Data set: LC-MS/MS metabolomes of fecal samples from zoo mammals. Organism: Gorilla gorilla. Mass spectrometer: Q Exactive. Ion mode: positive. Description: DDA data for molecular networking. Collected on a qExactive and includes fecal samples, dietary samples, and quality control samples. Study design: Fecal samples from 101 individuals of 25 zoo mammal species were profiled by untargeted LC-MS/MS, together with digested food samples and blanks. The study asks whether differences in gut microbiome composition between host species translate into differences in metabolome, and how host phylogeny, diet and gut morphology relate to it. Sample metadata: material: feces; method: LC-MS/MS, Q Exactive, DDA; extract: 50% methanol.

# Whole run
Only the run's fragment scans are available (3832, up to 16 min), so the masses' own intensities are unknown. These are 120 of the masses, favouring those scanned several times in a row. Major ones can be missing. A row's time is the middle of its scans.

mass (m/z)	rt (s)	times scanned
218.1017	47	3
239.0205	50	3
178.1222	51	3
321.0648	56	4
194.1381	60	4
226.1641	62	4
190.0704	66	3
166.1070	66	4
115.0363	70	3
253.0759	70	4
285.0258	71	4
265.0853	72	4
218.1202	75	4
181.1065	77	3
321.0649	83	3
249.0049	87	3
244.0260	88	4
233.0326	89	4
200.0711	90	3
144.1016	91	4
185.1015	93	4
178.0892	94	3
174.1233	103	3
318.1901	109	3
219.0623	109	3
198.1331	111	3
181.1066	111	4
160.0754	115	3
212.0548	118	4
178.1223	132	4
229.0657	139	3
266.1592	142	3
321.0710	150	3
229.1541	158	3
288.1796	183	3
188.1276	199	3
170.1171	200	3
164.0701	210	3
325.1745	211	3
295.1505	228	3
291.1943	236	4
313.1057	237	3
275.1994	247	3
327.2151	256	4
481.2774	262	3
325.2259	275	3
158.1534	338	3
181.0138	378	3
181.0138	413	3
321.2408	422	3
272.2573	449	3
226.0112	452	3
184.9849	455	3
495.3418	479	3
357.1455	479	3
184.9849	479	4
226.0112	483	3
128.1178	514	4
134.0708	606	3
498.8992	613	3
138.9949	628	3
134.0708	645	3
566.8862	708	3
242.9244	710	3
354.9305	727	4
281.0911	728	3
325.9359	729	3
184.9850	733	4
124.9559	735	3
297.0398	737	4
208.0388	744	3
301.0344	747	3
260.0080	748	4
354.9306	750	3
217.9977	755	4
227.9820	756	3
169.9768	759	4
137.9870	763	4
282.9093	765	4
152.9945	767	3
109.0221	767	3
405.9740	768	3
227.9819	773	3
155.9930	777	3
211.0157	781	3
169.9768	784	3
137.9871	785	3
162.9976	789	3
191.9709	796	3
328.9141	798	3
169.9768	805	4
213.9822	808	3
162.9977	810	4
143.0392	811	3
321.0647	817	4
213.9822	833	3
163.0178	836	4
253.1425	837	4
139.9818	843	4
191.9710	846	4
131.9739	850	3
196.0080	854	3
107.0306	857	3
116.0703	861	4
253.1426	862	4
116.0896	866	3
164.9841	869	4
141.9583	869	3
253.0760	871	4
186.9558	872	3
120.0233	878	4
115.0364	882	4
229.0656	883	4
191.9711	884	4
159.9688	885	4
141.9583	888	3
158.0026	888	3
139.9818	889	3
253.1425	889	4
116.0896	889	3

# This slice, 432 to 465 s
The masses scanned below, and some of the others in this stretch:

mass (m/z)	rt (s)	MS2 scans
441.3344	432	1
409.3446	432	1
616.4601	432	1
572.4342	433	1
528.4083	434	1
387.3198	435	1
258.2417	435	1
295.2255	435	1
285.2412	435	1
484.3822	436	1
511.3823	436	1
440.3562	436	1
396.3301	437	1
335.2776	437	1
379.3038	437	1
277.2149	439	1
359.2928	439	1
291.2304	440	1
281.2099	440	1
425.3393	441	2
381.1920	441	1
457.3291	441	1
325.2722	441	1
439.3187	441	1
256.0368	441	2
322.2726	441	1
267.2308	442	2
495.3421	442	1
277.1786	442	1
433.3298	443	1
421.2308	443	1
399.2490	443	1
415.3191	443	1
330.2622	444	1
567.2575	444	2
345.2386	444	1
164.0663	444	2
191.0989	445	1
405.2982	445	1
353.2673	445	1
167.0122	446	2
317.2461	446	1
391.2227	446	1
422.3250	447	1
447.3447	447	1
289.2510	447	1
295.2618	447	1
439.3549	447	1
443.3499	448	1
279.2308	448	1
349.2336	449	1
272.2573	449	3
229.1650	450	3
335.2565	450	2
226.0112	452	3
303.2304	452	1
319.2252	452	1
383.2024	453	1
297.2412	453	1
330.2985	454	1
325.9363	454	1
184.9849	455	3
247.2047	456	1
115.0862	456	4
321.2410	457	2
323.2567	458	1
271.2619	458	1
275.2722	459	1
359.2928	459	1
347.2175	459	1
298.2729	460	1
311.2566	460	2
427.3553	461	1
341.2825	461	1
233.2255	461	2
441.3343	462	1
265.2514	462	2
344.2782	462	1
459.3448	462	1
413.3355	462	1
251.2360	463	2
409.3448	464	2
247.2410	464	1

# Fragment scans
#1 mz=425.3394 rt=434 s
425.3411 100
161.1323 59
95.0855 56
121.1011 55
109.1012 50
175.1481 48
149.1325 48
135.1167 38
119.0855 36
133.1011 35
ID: Ion formula C29H45O2+; adduct and structure open. Estimated probability 1.00.
Fragment ions:
425.3411 precursor
175.1481 C13H19+
161.1323 C12H17+
149.1325 C11H17+
135.1167 C10H15+
133.1011 C10H13+
121.1011 C9H13+
119.0855 C9H11+
109.1012 C8H13+
95.0855 C7H11+

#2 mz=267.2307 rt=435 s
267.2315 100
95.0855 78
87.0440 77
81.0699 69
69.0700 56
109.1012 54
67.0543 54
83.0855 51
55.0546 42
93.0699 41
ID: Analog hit: FA 18:1 | [M+H-H2O]+ | delta +1.9793 | +O -CH2. 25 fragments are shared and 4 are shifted. Ion formula C17H31O2+. The link is tentative.
Fragment ions:
267.2315 precursor
109.1012 C8H13+
95.0855 C7H11+
93.0699 C7H9+
87.0440 C4H7O2+
83.0855 C6H11+
81.0699 C6H9+
69.0700 C5H9+
67.0543 C5H7+
55.0546 C4H7+

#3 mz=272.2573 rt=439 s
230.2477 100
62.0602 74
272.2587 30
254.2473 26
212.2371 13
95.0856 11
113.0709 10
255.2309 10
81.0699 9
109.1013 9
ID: NAE 14:0, C16H33NO2, [M+H]+; N-acylethanolamine by its class-specific fragments. Branching and the place of the chain on the backbone are not determined.
Fragment ions:
272.2587 precursor
255.2309 C16H31O2+ loss of NH3
254.2473 C16H32NO+ loss of H2O
230.2477 C14H32NO+ loss of C2H2O
212.2371 C14H30N+ loss of C2H4O2
109.1013 C8H13+
95.0856 C7H11+
81.0699 C6H9+
62.0602 C2H8NO+

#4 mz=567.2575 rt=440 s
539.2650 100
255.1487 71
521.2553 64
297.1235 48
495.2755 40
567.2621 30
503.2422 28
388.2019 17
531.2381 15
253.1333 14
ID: Ion C33H35N4O5+, likely [M+H]+ of C33H34N4O5; structure open. Estimated probability 0.96.
Fragment ions:
567.2621 precursor
539.2650 C32H35N4O4+ loss of CO
531.2381 C33H31N4O3+ loss of 2 H2O
521.2553 C32H33N4O3+ loss of CH2O2
503.2422 C32H31N4O2+ loss of CH2O2 + H2O
495.2755 C31H35N4O2+ loss of C2O3
388.2019 C24H26N3O2+
297.1235 C17H17N2O3+
255.1487 C16H19N2O+
253.1333 C16H17N2O+

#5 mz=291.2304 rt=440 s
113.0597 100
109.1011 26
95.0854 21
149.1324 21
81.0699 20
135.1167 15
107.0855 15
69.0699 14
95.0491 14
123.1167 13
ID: Ion formula C19H31O2+; adduct and structure open. Estimated probability 1.00.
Fragment ions:
149.1324 C11H17+
135.1167 C10H15+
123.1167 C9H15+
113.0597 C6H9O2+
109.1011 C8H13+
107.0855 C8H11+
95.0854 C7H11+
95.0491 C6H7O+
81.0699 C6H9+
69.0699 C5H9+

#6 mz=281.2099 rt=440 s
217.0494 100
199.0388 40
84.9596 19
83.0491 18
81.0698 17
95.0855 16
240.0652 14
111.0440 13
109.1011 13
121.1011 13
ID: Ion formula C17H29O3+; adduct and structure open. Much of the strong signal is not assigned to this ion.

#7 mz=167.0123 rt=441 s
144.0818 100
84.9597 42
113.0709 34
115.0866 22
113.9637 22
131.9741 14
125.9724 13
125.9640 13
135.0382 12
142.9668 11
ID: Reads as inorganic or metal-containing ion. This scan alone may not settle the call. Estimated probability 0.78.

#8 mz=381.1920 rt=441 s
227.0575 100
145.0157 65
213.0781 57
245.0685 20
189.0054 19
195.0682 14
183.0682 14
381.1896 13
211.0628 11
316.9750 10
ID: Ranked ion formulas (unconfirmed): C19H30N2O4P+ 0.40. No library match.

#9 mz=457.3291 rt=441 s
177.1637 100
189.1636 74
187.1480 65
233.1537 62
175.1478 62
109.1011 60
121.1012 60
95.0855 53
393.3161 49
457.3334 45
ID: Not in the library, but it fragments like Betulonic acid (C=C(C)C1CCC2(C(=O)O)CCC3(C)C(CCC4C5(C)CCC(=O)C(C)(C)C5CCC43C)C12) offset by +1.9793 = +O -CH2. 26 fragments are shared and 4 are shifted. Ion C29H45O4+, neutral C29H44O4. Treat the relationship as a lead only.
Fragment ions:
457.3334 precursor
393.3161 C28H41O+ loss of CH2O2 + H2O
233.1537 C15H21O2+
189.1636 C14H21+
187.1480 C14H19+
177.1637 C13H21+
175.1478 C13H19+
121.1012 C9H13+
109.1011 C8H13+
95.0855 C7H11+

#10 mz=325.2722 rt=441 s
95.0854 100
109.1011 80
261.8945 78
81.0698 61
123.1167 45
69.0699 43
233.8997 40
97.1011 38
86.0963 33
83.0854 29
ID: Fragments with one fitting formula: 123.1167 C9H15+, 109.1011 C8H13+, 97.1011 C7H13+, 95.0854 C7H11+, 86.0963 C5H12N+, 83.0854 C6H11+, 81.0698 C6H9+, 69.0699 C5H9+. No formula scored well. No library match.

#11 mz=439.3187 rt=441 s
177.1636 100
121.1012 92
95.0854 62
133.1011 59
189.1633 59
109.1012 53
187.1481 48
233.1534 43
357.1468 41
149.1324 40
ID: Ion formula C29H43O3+; adduct and structure open. Estimated probability 1.00.
Fragment ions:
233.1534 C15H21O2+
189.1633 C14H21+
187.1481 C14H19+
177.1636 C13H21+
149.1324 C11H17+
133.1011 C10H13+
121.1012 C9H13+
109.1012 C8H13+
95.0854 C7H11+

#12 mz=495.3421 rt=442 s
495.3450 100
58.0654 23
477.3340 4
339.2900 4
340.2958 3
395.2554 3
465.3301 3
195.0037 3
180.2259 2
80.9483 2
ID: Ion formula C30H48NaO4+; adduct and structure open. Another ion of the same compound would help confirm this.

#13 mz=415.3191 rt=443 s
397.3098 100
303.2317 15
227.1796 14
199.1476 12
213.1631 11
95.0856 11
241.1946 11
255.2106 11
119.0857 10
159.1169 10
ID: Ion formula C27H43O3+; adduct and structure open. Estimated probability 1.00. Likely class: Steroids and steroid derivatives.
Fragment ions:
397.3098 C27H41O2+ loss of H2O
303.2317 C20H31O2+
255.2106 C19H27+
241.1946 C18H25+
227.1796 C17H23+
213.1631 C16H21+
199.1476 C15H19+
159.1169 C12H15+
119.0857 C9H11+
95.0856 C7H11+

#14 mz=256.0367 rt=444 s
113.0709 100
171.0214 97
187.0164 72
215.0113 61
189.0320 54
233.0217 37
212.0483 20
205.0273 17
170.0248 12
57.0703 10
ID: Neutral losses: CO2 to 212.0483. Fragments with one fitting formula: 113.0709 C5H9N2O+. No formula scored well. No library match.

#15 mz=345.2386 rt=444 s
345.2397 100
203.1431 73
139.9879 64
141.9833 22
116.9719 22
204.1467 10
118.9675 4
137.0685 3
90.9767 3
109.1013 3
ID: Ion formula probably C20H34NaO3+. Another ion of the same compound would help confirm this.

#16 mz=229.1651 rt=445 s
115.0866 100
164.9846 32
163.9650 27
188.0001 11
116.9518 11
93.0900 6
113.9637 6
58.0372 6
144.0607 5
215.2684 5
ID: Ion formula C10H21N4O2+; adduct and structure open. Estimated probability 0.99.
Fragment ions:
115.0866 C5H11N2O+

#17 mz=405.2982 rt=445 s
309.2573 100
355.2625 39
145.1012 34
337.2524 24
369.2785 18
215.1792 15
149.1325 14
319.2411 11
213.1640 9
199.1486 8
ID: Level 2: methyl (3alpha)-3-hydroxy-12-oxocholan-24-oate | C25H40O4 | [M+H]+ | C(CC(C)C1CCC2C3CCC4CC(O)CCC4(C)C3CC(=O)C12C)C(=O)OC No standard was run, so an isomer is possible.
Fragment ions:
369.2785 C25H37O2+ loss of 2 H2O
355.2625 C24H35O2+
337.2524 C24H33O+
319.2411 C24H31+
309.2573 C23H33+
215.1792 C16H23+
213.1640 C16H21+
199.1486 C15H19+
149.1325 C11H17+
145.1012 C11H13+

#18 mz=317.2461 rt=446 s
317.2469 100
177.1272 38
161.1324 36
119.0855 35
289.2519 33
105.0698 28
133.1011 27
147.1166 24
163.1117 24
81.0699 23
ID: Ion formula C21H33O2+; adduct and structure open. Estimated probability 0.99.
Fragment ions:
317.2469 precursor
289.2519 C20H33O+ loss of CO
177.1272 C12H17O+
163.1117 C11H15O+
161.1324 C12H17+
147.1166 C11H15+
133.1011 C10H13+
119.0855 C9H11+
105.0698 C8H9+
81.0699 C6H9+

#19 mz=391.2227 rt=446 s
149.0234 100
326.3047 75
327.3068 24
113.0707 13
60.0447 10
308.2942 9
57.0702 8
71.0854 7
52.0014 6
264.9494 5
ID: Ion formula C21H36KO4+; adduct and structure open. Another ion of the same compound would help confirm this.

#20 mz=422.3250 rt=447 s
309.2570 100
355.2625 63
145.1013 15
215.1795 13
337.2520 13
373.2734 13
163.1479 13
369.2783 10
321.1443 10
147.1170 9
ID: Comes out with scan 17, and together they fit one molecule, C25H40O4, as [M+H]+ there and [M+NH4]+ here. Likely methyl (3alpha)-3-hydroxy-12-oxocholan-24-oate, COC(=O)CCC(C)C1CCC2C3CCC4CC(O)CCC4(C)C3CC(=O)C12C or a close isomer (C25H40O4, [M+NH4]+). Estimated probability 0.74.
Fragment ions:
373.2734 C24H37O3+
369.2783 C25H37O2+ loss of 2 H2O + NH3
355.2625 C24H35O2+
337.2520 C24H33O+
309.2570 C23H33+
215.1795 C16H23+
163.1479 C12H19+
147.1170 C11H15+
145.1013 C11H13+
Candidates for C25H40O4 [M+NH4]+, with the chance of each:
methyl (3alpha)-3-hydroxy-12-oxocholan-24-oate, COC(=O)CCC(C)C1CCC2C3CCC4CC(O)CCC4(C)C3CC(=O)C12C (28%)
COC1CCC2(C)C(CCC3C2CC(=O)C2(C)C(C(C)CCC(=O)O)CCC32)C1 (8%)
COC(=O)CCC(C)C1CCC2C3CCC4CCCCC4(C)C3C(O)C(=O)C12C (7%)
other (57%)

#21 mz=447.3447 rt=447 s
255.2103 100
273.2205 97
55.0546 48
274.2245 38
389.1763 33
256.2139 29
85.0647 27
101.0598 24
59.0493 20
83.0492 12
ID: Ion formula probably C28H47O4+. Estimated probability 0.81.
Fragment ions:
273.2205 C19H29O+
255.2103 C19H27+
101.0598 C5H9O2+
85.0647 C5H9O+
83.0492 C5H7O+
59.0493 C3H7O+
55.0546 C4H7+
Candidates for C28H46O4 [M+H]+, with the chance of each:
COCC1C2C(CC3C4CC(O)C5CCCCC5(C)C4CCC32C)OC12CCC(C)CO2 (11%)
COCC1C2C(CC3C4CCC5(O)CCCCC5(C)C4CCC32C)OC12CCC(C)CO2 (8%)
CC1CC2(OC3CC4C5CCC6CC(O)CCC6(C)C5CCC4(C)C3C2(C)O)OC1(C)C (4%)
COC1CCC2(C)C(CCC3C2CCC2(C)C3CC3OC4(OCC(C)CC4O)C(C)C32)C1 (4%)
other (73%)

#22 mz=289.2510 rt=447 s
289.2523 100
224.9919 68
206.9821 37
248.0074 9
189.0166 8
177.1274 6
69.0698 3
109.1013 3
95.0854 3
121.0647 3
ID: Ion formula C20H33O+; adduct and structure open. This scan alone may not settle the call. Much of the strong signal is not assigned to this ion.

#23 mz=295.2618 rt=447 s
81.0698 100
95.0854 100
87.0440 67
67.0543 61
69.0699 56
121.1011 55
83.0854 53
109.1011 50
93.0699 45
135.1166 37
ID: Ion formula C19H35O2+; adduct and structure open. Estimated probability 0.99.
Fragment ions:
135.1166 C10H15+
121.1011 C9H13+
109.1011 C8H13+
95.0854 C7H11+
93.0699 C7H9+
87.0440 C4H7O2+
83.0854 C6H11+
81.0698 C6H9+
69.0699 C5H9+
67.0543 C5H7+

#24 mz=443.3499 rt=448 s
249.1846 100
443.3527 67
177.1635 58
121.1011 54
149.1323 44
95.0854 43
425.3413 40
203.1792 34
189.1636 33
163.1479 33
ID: Level 3: related to the [M+H]+ ion of Soyaspongenol C, CC1(C)C=CC2(C)CCC3(C)C(=CCC4C5(C)CCC(O)C(C)(CO)C5CCC43C)C2C1, with +O -CH2 (+1.9793 Da). 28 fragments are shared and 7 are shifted. That gives C29H46O3 ([M+H]+). The formula is firmer than the structure.
Fragment ions:
443.3527 precursor
425.3413 C29H45O2+ loss of H2O
249.1846 C16H25O2+
203.1792 C15H23+
189.1636 C14H21+
177.1635 C13H21+
163.1479 C12H19+
149.1323 C11H17+
121.1011 C9H13+
95.0854 C7H11+

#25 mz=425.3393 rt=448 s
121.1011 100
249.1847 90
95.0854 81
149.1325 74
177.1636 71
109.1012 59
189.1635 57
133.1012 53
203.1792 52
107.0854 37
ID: Ion formula C29H45O2+; adduct and structure open. Estimated probability 1.00.
Fragment ions:
249.1847 C16H25O2+
203.1792 C15H23+
189.1635 C14H21+
177.1636 C13H21+
149.1325 C11H17+
133.1012 C10H13+
121.1011 C9H13+
109.1012 C8H13+
107.0854 C8H11+
95.0854 C7H11+

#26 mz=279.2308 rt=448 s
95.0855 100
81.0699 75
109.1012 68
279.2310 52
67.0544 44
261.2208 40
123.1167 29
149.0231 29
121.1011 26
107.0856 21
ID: Ion formula C18H31O2+; adduct and structure open. Estimated probability 1.00. Likely class: Fatty Acyls.
Fragment ions:
279.2310 precursor
261.2208 C18H29O+ loss of H2O
123.1167 C9H15+
121.1011 C9H13+
109.1012 C8H13+
107.0856 C8H11+
95.0855 C7H11+
81.0699 C6H9+
67.0544 C5H7+

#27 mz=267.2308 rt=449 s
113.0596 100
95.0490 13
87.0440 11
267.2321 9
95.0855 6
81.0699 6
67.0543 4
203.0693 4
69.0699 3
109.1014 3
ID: Ion formula C17H31O2+; adduct and structure open. Estimated probability 1.00.
Fragment ions:
267.2321 precursor
113.0596 C6H9O2+
95.0855 C7H11+
95.0490 C6H7O+
87.0440 C4H7O2+
81.0699 C6H9+
67.0543 C5H7+

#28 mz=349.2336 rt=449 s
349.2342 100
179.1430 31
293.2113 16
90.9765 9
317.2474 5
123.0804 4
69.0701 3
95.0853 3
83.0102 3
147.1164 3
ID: Ion formula probably C19H34NaO4+. Another ion of the same compound would help confirm this. Estimated probability 0.74.
Fragment ions:
349.2342 precursor
293.2113 C18H29O3+
179.1430 C12H19O+
147.1164 C11H15+
123.0804 C8H11O+
95.0853 C7H11+
83.0102 C2H4NaO2+
69.0701 C5H9+

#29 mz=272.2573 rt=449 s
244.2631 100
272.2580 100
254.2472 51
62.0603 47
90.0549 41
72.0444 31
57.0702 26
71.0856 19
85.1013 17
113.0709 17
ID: Level 3: NAE 14:0 | C16H33NO2 | [M+H]+.
Fragment ions:
272.2580 precursor
254.2472 C16H32NO+ loss of H2O
244.2631 C15H34NO+ loss of CO
90.0549 C3H8NO2+
85.1013 C6H13+
72.0444 C3H6NO+
71.0856 C5H11+
62.0603 C2H8NO+
57.0702 C4H9+

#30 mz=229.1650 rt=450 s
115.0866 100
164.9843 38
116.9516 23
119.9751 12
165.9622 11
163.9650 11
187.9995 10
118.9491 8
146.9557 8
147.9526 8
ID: Ion formula C10H21N4O2+; adduct and structure open.

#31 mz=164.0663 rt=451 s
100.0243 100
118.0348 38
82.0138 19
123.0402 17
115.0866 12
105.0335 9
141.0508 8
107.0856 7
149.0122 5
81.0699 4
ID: No formula scored well. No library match.

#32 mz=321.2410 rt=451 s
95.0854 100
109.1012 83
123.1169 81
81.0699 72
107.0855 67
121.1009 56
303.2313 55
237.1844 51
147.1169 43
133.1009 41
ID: Ion formula C20H33O3+; adduct and structure open. Estimated probability 1.00.
Fragment ions:
303.2313 C20H31O2+ loss of H2O
237.1844 C15H25O2+ loss of C5H8O
147.1169 C11H15+
133.1009 C10H13+
123.1169 C9H15+
121.1009 C9H13+
109.1012 C8H13+
107.0855 C8H11+
95.0854 C7H11+
81.0699 C6H9+

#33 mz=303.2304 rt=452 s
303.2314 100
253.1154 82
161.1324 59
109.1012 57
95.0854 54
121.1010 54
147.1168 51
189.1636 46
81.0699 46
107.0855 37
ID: Ion formula C20H31O2+; adduct and structure open. Estimated probability 1.00.
Fragment ions:
303.2314 precursor
189.1636 C14H21+
161.1324 C12H17+
147.1168 C11H15+
121.1010 C9H13+
109.1012 C8H13+
107.0855 C8H11+
95.0854 C7H11+
81.0699 C6H9+

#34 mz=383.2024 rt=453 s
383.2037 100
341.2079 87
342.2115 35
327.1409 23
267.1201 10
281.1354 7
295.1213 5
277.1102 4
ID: Ion formula C18H32NaO7+; adduct and structure open.

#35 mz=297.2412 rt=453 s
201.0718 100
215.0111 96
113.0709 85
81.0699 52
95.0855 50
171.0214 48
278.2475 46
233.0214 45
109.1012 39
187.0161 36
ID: Ion formula C18H33O3+; adduct and structure open. Much of the strong signal is not assigned to this ion.

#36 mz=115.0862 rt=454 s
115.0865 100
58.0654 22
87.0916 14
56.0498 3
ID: Ion C5H11N2O+, likely [M+H]+ of C5H10N2O; structure open. Estimated probability 0.90.
Fragment ions:
115.0865 precursor
87.0916 C4H11N2+ loss of CO
58.0654 C3H8N+ loss of C2H3NO
56.0498 C3H6N+ loss of C2H5NO
Candidates for C5H10N2O [M+H]+, with the chance of each:
1,3-Dimethyl-2-imidazolidinone, CN1CCN(C)C1=O (34%)
1-methylpiperazin-2-one, CN1CCNCC1=O (7%)
other (59%)

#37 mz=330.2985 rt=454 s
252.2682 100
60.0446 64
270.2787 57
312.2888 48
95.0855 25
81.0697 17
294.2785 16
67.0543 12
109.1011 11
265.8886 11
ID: Ion C19H40NO3+, likely [M+H]+ of C19H39NO3; structure open. Estimated probability 0.97.
Fragment ions:
312.2888 C19H38NO2+ loss of H2O
294.2785 C19H36NO+ loss of 2 H2O
270.2787 C17H36NO+ loss of C2H4O2
252.2682 C17H34N+ loss of C2H6O3
109.1011 C8H13+
95.0855 C7H11+
81.0697 C6H9+
67.0543 C5H7+
60.0446 C2H6NO+

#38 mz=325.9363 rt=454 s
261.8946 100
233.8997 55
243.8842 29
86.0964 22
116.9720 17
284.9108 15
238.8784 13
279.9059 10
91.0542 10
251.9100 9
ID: Reads as inorganic or metal-containing ion. Estimated probability 0.80.

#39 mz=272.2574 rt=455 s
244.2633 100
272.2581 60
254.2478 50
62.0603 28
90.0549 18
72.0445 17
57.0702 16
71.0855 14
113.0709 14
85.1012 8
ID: Ion C16H34NO2+, likely [M+H]+ of C16H33NO2; structure open. Estimated probability 0.86.
Fragment ions:
272.2581 precursor
254.2478 C16H32NO+ loss of H2O
244.2633 C15H34NO+ loss of CO
90.0549 C3H8NO2+
85.1012 C6H13+
72.0445 C3H6NO+
71.0855 C5H11+
62.0603 C2H8NO+
57.0702 C4H9+

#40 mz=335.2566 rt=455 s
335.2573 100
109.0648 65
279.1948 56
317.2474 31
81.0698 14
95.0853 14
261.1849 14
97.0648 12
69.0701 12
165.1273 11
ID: Ion formula C21H35O3+; adduct and structure open. Estimated probability 1.00.
Fragment ions:
335.2573 precursor
317.2474 C21H33O2+ loss of H2O
279.1948 C17H27O3+ loss of C4H8
261.1849 C17H25O2+ loss of C4H10O
165.1273 C11H17O+
109.0648 C7H9O+
97.0648 C6H9O+
95.0853 C7H11+
81.0698 C6H9+
69.0701 C5H9+

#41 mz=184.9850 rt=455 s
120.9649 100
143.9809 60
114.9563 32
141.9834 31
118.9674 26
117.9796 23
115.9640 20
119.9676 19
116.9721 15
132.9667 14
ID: Reads as inorganic or metal-containing ion. Estimated probability 0.80.

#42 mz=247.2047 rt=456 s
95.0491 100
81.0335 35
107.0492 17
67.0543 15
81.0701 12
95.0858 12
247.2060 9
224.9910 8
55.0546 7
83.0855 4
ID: Ion formula C17H27O+; adduct and structure open. Estimated probability 0.99.
Fragment ions:
247.2060 precursor
107.0492 C7H7O+
95.0858 C7H11+
95.0491 C6H7O+
83.0855 C6H11+
81.0701 C6H9+
81.0335 C5H5O+
67.0543 C5H7+
55.0546 C4H7+

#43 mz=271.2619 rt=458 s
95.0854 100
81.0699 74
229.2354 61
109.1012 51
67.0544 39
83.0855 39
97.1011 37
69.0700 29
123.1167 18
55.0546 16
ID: Ion C17H35O2+, likely [M+H]+ of C17H34O2; structure open. Estimated probability 0.81.
Fragment ions:
123.1167 C9H15+
109.1012 C8H13+
97.1011 C7H13+
95.0854 C7H11+
83.0855 C6H11+
81.0699 C6H9+
69.0700 C5H9+
67.0544 C5H7+
55.0546 C4H7+

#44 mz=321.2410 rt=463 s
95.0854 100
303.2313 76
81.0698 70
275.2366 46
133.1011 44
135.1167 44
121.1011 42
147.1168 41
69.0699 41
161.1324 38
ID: Ion formula C20H33O3+; adduct and structure open. Estimated probability 1.00.
Fragment ions:
303.2313 C20H31O2+ loss of H2O
275.2366 C19H31O+ loss of CH2O2
161.1324 C12H17+
147.1168 C11H15+
135.1167 C10H15+
133.1011 C10H13+
121.1011 C9H13+
95.0854 C7H11+
81.0698 C6H9+
69.0699 C5H9+

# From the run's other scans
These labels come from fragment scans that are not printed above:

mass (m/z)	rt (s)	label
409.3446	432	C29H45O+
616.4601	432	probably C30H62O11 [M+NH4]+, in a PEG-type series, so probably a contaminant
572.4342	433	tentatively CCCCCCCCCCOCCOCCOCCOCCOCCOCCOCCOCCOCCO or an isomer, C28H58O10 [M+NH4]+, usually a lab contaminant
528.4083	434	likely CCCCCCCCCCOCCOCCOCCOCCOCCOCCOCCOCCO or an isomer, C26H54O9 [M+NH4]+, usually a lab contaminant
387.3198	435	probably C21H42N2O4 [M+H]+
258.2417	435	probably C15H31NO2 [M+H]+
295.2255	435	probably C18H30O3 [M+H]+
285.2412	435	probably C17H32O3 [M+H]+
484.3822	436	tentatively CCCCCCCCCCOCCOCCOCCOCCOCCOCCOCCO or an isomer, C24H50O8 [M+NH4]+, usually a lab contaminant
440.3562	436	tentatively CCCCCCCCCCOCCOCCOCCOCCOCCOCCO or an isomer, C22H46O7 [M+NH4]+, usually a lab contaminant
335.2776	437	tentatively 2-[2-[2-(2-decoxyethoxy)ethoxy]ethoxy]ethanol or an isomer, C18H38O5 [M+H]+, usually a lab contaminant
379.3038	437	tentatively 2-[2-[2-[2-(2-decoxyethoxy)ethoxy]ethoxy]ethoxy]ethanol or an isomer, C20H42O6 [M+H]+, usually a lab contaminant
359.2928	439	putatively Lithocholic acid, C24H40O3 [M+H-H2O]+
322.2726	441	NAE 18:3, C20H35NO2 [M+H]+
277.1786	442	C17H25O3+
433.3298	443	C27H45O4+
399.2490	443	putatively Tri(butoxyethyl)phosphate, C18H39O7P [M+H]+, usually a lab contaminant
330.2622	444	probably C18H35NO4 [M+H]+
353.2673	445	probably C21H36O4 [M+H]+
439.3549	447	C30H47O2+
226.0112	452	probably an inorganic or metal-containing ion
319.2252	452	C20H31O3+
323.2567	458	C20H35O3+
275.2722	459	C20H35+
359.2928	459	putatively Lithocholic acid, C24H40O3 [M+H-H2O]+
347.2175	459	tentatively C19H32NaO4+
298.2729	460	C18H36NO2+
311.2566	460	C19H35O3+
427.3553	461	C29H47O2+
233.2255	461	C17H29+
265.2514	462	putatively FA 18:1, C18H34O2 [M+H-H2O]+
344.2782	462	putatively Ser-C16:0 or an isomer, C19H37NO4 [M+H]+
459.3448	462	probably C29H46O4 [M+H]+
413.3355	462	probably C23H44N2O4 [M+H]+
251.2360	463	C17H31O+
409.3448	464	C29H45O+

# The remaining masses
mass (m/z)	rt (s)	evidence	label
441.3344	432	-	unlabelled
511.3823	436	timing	probably [M+H]+ of the molecule that gives 528.4083 (likely CCCCCCCCCCOCCOCCOCCOCCOCCOCCOCCOCCO or an isomer), usually a lab contaminant
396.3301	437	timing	probably [M+NH4]+ of the molecule that gives 379.3038 (C20H42O6), usually a lab contaminant
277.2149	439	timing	probably [M+H-H2O]+ of the molecule that gives 295.2255 (C18H30O3)
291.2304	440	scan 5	C19H31O2+
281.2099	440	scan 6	probably C17H29O3+ (the spectrum may be mixed)
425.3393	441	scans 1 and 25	C29H45O2+
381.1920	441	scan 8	unlabelled
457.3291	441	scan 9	C29H45O4+
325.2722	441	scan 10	unlabelled
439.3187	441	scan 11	C29H43O3+
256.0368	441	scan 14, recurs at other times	unlabelled (perhaps background, or a peak's tail)
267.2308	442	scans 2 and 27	C17H31O2+
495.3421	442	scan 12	probably C30H48NaO4+
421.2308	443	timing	probably [M+Na]+ of the molecule that gives 399.2490 (putatively Tri(butoxyethyl)phosphate), usually a lab contaminant
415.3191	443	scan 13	C27H43O3+
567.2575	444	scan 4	probably C33H34N4O5 [M+H]+
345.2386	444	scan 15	tentatively C20H34NaO3+
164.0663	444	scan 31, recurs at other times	unlabelled (perhaps background, or a peak's tail)
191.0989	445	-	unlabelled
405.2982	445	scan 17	putatively methyl (3alpha)-3-hydroxy-12-oxocholan-24-oate, C25H40O4 [M+H]+
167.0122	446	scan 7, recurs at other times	probably an inorganic or metal-containing ion (perhaps background, or a peak's tail)
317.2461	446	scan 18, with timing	probably [M+H-2H2O]+ of the molecule that gives 353.2673 (C21H36O4)
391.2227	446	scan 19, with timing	probably [M+K]+ of the molecule that gives 353.2673 (C21H36O4)
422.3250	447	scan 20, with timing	probably [M+NH4]+ of the molecule that gives 405.2982 (C25H40O4)
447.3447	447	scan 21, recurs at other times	tentatively C28H47O4+ (perhaps background, or a peak's tail)
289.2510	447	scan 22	probably C20H33O+ (the spectrum may be mixed)
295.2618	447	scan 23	C19H35O2+
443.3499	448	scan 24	probably C29H46O3 [M+H]+
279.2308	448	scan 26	C18H31O2+
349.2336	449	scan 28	tentatively C19H34NaO4+
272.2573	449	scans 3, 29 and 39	NAE 14:0, C16H33NO2 [M+H]+
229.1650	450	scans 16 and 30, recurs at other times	C10H21N4O2+ (perhaps background, or a peak's tail)
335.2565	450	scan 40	C21H35O3+
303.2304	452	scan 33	C20H31O2+
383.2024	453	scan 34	probably C18H32NaO7+
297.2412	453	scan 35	probably C18H33O3+ (the spectrum may be mixed)
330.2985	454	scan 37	probably C19H39NO3 [M+H]+
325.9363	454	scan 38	probably an inorganic or metal-containing ion
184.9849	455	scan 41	probably an inorganic or metal-containing ion
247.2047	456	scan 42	C17H27O+
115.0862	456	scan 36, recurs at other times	probably C5H10N2O [M+H]+ (perhaps background, or a peak's tail)
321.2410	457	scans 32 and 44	C20H33O3+
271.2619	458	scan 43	probably C17H34O2 [M+H]+
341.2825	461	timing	probably [M+H-2H2O]+ of the molecule that gives 359.2928 (putatively Lithocholic acid)
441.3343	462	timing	probably [M+H-H2O]+ of the molecule that gives 459.3448 (C29H46O4)
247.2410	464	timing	probably [M+H-2H2O]+ of the molecule that gives 265.2514 (putatively FA 18:1)

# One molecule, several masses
- At 434 s, 2 masses probably come from one molecule, likely CCCCCCCCCCOCCOCCOCCOCCOCCOCCOCCOCCO or an isomer (C26H54O9), usually a lab contaminant: 528.4083 [M+NH4]+ and 511.3823 [M+H]+.
- At 435 s, 2 masses probably come from one molecule, C18H30O3: 295.2255 [M+H]+ and 277.2149 [M+H-H2O]+.
- At 437 s, 2 masses probably come from one molecule, tentatively 2-[2-[2-[2-(2-decoxyethoxy)ethoxy]ethoxy]ethoxy]ethanol or an isomer (C20H42O6), usually a lab contaminant: 379.3038 [M+H]+ and 396.3301 [M+NH4]+.
- At 443 s, 2 masses probably come from one molecule, putatively Tri(butoxyethyl)phosphate (C18H39O7P), usually a lab contaminant: 399.2490 [M+H]+ and 421.2308 [M+Na]+.
- At 445 s, 2 masses probably come from one molecule, putatively methyl (3alpha)-3-hydroxy-12-oxocholan-24-oate (C25H40O4): 405.2982 [M+H]+ and 422.3250 [M+NH4]+.
- At 445 s, 3 masses probably come from one molecule, C21H36O4: 353.2673 [M+H]+, 391.2227 [M+K]+ and 317.2461 [M+H-2H2O]+.
- At 459 s, 2 masses probably come from one molecule, putatively Lithocholic acid (C24H40O3): 359.2928 [M+H-H2O]+ and 341.2825 [M+H-2H2O]+.
- At 462 s, 2 masses probably come from one molecule, putatively FA 18:1 (C18H34O2): 265.2514 [M+H-H2O]+ and 247.2410 [M+H-2H2O]+.
- At 462 s, 2 masses probably come from one molecule, C29H46O4: 459.3448 [M+H]+ and 441.3343 [M+H-H2O]+.